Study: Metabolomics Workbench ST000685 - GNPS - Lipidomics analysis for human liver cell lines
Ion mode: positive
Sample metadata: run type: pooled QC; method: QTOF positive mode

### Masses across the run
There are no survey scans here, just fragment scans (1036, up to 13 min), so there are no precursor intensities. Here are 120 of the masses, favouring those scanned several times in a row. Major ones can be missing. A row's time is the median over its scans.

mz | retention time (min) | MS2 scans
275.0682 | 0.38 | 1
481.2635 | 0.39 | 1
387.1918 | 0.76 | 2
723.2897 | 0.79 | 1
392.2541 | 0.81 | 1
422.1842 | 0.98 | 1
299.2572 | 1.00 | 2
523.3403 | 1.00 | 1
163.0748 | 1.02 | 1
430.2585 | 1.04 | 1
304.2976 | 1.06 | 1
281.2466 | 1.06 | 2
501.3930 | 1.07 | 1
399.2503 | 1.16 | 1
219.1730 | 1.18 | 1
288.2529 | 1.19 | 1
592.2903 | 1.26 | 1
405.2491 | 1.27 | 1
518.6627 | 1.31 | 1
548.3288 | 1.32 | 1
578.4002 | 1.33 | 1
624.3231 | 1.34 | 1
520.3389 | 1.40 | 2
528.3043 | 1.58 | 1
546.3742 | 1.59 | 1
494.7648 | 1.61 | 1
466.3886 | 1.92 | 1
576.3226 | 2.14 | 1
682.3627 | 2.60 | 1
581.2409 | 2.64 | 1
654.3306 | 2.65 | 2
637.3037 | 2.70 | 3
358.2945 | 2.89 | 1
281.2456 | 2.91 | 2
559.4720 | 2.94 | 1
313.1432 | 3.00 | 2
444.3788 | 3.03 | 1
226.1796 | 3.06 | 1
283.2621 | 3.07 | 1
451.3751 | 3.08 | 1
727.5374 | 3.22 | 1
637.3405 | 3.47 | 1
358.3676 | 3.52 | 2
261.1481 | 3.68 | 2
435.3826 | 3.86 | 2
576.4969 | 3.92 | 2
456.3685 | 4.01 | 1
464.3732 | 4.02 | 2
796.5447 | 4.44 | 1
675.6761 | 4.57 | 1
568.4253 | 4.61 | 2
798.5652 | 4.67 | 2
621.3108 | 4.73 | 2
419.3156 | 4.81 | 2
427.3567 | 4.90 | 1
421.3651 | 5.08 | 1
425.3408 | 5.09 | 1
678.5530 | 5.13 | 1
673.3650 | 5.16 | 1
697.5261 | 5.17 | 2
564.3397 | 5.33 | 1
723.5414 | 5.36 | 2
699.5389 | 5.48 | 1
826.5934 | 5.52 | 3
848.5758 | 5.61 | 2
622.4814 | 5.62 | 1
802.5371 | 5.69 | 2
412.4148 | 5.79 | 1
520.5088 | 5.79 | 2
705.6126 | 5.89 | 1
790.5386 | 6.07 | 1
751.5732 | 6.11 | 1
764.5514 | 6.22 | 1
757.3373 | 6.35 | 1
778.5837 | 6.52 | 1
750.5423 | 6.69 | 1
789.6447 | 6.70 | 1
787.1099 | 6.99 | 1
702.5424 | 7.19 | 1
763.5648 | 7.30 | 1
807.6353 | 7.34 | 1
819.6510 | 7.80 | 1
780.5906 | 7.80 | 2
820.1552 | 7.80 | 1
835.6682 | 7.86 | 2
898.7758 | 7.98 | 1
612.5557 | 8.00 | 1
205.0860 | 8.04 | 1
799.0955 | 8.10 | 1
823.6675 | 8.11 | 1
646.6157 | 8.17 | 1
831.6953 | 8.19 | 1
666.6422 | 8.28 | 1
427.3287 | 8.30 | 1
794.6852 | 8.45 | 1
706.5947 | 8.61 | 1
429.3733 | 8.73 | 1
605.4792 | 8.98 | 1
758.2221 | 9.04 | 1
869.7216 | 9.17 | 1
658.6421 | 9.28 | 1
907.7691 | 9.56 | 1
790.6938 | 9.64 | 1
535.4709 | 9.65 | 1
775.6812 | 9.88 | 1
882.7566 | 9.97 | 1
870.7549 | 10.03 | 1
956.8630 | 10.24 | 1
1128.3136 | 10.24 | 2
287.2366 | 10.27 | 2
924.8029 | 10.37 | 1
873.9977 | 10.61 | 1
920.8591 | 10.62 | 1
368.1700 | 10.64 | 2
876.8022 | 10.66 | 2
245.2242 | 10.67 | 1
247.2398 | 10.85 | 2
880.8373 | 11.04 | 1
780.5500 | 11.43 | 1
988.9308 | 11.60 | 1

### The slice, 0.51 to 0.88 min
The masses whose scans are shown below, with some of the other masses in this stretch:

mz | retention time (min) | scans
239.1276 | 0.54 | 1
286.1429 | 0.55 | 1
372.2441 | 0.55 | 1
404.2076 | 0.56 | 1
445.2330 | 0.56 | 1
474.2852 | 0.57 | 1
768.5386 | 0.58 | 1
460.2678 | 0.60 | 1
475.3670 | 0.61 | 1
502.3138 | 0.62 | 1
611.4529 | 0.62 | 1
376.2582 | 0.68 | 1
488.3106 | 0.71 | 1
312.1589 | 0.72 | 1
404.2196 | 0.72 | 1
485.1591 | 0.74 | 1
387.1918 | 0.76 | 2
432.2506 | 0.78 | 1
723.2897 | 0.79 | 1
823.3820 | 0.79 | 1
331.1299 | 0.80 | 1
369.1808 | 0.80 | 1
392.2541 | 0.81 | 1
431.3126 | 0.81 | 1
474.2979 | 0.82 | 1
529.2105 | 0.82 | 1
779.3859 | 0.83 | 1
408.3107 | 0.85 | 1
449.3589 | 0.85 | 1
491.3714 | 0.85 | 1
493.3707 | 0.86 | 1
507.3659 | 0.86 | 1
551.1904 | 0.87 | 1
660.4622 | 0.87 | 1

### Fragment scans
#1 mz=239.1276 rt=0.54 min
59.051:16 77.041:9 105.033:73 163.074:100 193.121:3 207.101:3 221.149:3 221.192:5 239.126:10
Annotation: Likely formula C13H18O4 ([M+H]+, ion C13H19O4+).
Peaks:
- 105.033 C7H5O+
- 163.074 C10H11O2+ (C3H8O2 lost)
- 239.126 C13H19O4+ (precursor)

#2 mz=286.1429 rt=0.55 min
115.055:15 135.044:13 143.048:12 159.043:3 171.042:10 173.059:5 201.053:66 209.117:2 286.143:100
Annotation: Putatively Piperine (C17H19NO3, [M+H]+): O=C(C=CC=Cc1ccc2c(c1)OCO2)N1CCCCC1.
Peaks:
- 115.055 C9H7+
- 135.044 C8H7O2+
- 143.048 C10H7O+
- 159.043 C10H7O2+
- 173.059 C11H9O2+ from *C=CC=Cc1ccc2c(c1)OCO2
- 201.053 C12H9O3+ from *C(=O)C=CC=Cc1ccc2c(c1)OCO2
- 286.143 C17H20NO3+ (precursor)

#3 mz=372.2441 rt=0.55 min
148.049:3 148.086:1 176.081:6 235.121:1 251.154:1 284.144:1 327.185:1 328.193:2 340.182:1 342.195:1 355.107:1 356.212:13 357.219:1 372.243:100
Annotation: [M]+ of C25H30N3, probably Gentian violet cation, CN(C)c1ccc(C(=C2C=CC(=[N+](C)C)C=C2)c2ccc(N(C)C)cc2)cc1.
Peaks:
- 148.086 C8H10N3+
- 235.121 C16H15N2+
- 251.154 C17H19N2+
- 284.144 C21H18N+ (C4H12N2 lost)
- 327.185 C23H23N2+ (C2H7N lost)
- 328.193 C23H24N2+•
- 342.195 C23H24N3+ (C2H6 lost)
- 356.212 C24H26N3+ (CH4 lost)
- 372.243 C25H30N3+ (precursor)
Structure candidates, most likely first:
- Gentian violet cation, CN(C)c1ccc(C(=C2C=CC(=[N+](C)C)C=C2)c2ccc(N(C)C)cc2)cc1 as [M]+: 73%
- methylrosaniline, CN(C)c1ccc(C(O)(c2ccc(N(C)C)cc2)c2ccc(N(C)C)cc2)cc1 as [M+H-H2O]+: 6%
- none of these: 21%

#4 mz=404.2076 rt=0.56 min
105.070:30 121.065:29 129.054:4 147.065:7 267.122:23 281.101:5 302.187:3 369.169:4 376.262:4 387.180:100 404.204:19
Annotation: Likely formula C22H26O6 ([M+NH4]+, ion C22H30NO6+).
Peaks:
- 105.070 C8H9+
- 121.065 C8H9O+
- 129.054 C6H9O3+
- 147.065 C6H11O4+
- 267.122 C14H19O5+
- 281.101 C14H17O6+
- 369.169 C22H25O5+ (H2O + NH3 lost)
- 387.180 C22H27O6+ (NH3 lost)
- 404.204 C22H30NO6+ (precursor)
Structure candidates for C22H26O6 [M+NH4]+, most likely first:
- Cc1ccc(C2OC3COC(c4ccc(C)cc4)OC3C(C(O)CO)O2)cc1: 47%
- Cc1cccc(C2OC3COC(c4cccc(C)c4)OC3C(C(O)CO)O2)c1: 6%
- Cc1ccccc1C1OC2COC(c3ccccc3C)OC2C(C(O)CO)O1: 5%
- Cc1ccc(C2OCC(C3OC(c4ccc(C)cc4)OC3C(O)CO)O2)cc1: 4%
- none of these: 38%

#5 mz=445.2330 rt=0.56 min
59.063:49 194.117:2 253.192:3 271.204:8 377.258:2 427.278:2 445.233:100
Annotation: Ion formula C24H33N2O6+; adduct and structure open. This ion alone may not settle the call.

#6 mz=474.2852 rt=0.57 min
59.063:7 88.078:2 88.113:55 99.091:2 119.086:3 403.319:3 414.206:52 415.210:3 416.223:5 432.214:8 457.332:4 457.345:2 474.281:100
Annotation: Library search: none. No formula scored well. Small ions: 119.086 C9H11+, 88.113 C5H14N+.

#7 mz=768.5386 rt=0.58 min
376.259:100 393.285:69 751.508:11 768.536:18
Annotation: [2M+NH4]+ of C21H33N3O3; best candidate, uncertain: CC(C)(C)C(=O)Nc1cc(NC(=O)C(C)(C)C)cc(NC(=O)C(C)(C)C)c1. This ion alone may not settle the call.
Peaks:
- 376.259 C21H34N3O3+
- 393.285 C21H37N4O3+
- 751.508 C42H67N6O6+ (NH3 lost)
- 768.536 C42H70N7O6+ (precursor)

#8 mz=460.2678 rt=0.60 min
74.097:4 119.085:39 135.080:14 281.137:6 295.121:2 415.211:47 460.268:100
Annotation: Tentative composition C26H38NO6+.
Peaks:
- 119.085 C9H11+
- 135.080 C9H11O+
- 281.137 C15H21O5+
- 415.211 C24H31O6+ (C2H7N lost)
- 460.268 C26H38NO6+ (precursor)

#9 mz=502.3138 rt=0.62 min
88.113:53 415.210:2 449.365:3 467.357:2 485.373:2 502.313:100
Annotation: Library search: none. Ranked ion formulas (unconfirmed): C22H49NO9P+, score 0.21. Small ions: 88.113 C5H14N+.

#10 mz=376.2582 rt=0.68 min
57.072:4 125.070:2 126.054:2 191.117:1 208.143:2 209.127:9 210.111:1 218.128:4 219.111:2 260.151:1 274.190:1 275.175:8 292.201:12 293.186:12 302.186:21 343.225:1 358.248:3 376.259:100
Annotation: [M+H]+ of C21H33N3O3; best candidate, uncertain: CC(C)(C)C(=O)Nc1cc(NC(=O)C(C)(C)C)cc(NC(=O)C(C)(C)C)c1.
Peaks:
- 125.070 C6H9N2O+
- 126.054 C6H8NO2+
- 191.117 C11H15N2O+
- 208.143 C11H18N3O+
- 209.127 C11H17N2O2+
- 210.111 C11H16NO3+
- 218.128 C12H16N3O+
- 219.111 C12H15N2O2+
- 275.175 C16H23N2O2+
- 292.201 C16H26N3O2+ (C5H8O lost)
- 293.186 C16H25N2O3+ (C5H9N lost)
- 302.186 C17H24N3O2+ (C4H10O lost)
- 358.248 C21H32N3O2+ (H2O lost)
- 376.259 C21H34N3O3+ (precursor)
Structure candidates for C21H33N3O3 [M+H]+, most likely first:
- CC(C)(C)C(=O)Nc1cc(NC(=O)C(C)(C)C)cc(NC(=O)C(C)(C)C)c1: 70%
- none of these: 30%

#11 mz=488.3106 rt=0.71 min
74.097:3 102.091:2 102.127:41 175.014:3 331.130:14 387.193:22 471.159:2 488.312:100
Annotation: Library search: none. No formula scored well. Small ions: 102.127 C6H16N+, 74.097 C4H12N+.

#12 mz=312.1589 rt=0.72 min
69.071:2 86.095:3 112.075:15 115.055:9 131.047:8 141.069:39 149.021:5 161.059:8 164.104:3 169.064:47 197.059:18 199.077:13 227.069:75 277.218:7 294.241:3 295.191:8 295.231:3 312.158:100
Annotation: [M+H]+ of C19H21NO3, probably Piperettine, O=C(C=CC=CC=Cc1ccc2c(c1)OCO2)N1CCCCC1.
Peaks:
- 112.075 C6H10NO+ from *C(=O)N1CCCCC1
- 141.069 C11H9+
- 161.059 C10H9O2+
- 169.064 C12H9O+
- 197.059 C13H9O2+
- 227.069 C14H11O3+ from *C(=O)C=CC=CC=Cc1ccc2c(c1)OCO2
- 312.158 C19H22NO3+ (precursor)
Structure candidates for C19H21NO3 [M+H]+, most likely first:
- Piperettine, O=C(C=CC=CC=Cc1ccc2c(c1)OCO2)N1CCCCC1: 71%
- none of these: 29%

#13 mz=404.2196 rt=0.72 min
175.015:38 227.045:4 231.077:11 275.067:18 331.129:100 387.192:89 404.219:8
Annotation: Reads as metal adduct ion.

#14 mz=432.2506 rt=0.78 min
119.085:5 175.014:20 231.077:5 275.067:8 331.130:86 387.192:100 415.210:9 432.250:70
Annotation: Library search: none. Ranked ion formulas (unconfirmed): C21H39NO6P+, score 0.36. Losses from the precursor: C2H7N to 387.192.

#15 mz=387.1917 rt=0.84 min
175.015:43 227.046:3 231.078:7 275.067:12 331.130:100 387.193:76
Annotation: Tentative composition C21H27N2O5+. A better scan would help confirm this.

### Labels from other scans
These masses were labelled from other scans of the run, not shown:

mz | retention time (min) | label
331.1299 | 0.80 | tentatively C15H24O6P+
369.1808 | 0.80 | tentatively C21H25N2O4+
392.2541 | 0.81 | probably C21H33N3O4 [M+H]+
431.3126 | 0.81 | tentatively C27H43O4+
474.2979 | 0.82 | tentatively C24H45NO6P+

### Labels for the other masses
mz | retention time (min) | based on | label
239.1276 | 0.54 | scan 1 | probably C13H18O4 [M+H]+
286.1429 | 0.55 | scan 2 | putatively Piperine, C17H19NO3 [M+H]+
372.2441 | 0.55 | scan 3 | likely Gentian violet cation, C25H30N3 [M]+, usually a lab contaminant
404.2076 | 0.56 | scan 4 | probably C22H26O6 [M+NH4]+
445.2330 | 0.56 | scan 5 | probably C24H33N2O6+
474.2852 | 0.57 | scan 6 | unassigned
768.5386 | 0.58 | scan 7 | tentatively CC(C)(C)C(=O)Nc1cc(NC(=O)C(C)(C)C)cc(NC(=O)C(C)(C)C)c1, C21H33N3O3 [2M+NH4]+, usually a lab contaminant
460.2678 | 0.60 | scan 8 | tentatively C26H38NO6+
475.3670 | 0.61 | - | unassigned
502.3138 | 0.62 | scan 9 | unassigned
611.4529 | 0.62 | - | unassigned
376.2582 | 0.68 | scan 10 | tentatively CC(C)(C)C(=O)Nc1cc(NC(=O)C(C)(C)C)cc(NC(=O)C(C)(C)C)c1, C21H33N3O3 [M+H]+, usually a lab contaminant
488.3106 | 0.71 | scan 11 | unassigned
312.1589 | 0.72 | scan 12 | likely Piperettine, C19H21NO3 [M+H]+
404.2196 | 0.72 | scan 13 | probably a metal adduct ion
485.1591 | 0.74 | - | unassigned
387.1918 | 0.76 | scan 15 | tentatively C21H27N2O5+
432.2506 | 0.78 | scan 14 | unassigned
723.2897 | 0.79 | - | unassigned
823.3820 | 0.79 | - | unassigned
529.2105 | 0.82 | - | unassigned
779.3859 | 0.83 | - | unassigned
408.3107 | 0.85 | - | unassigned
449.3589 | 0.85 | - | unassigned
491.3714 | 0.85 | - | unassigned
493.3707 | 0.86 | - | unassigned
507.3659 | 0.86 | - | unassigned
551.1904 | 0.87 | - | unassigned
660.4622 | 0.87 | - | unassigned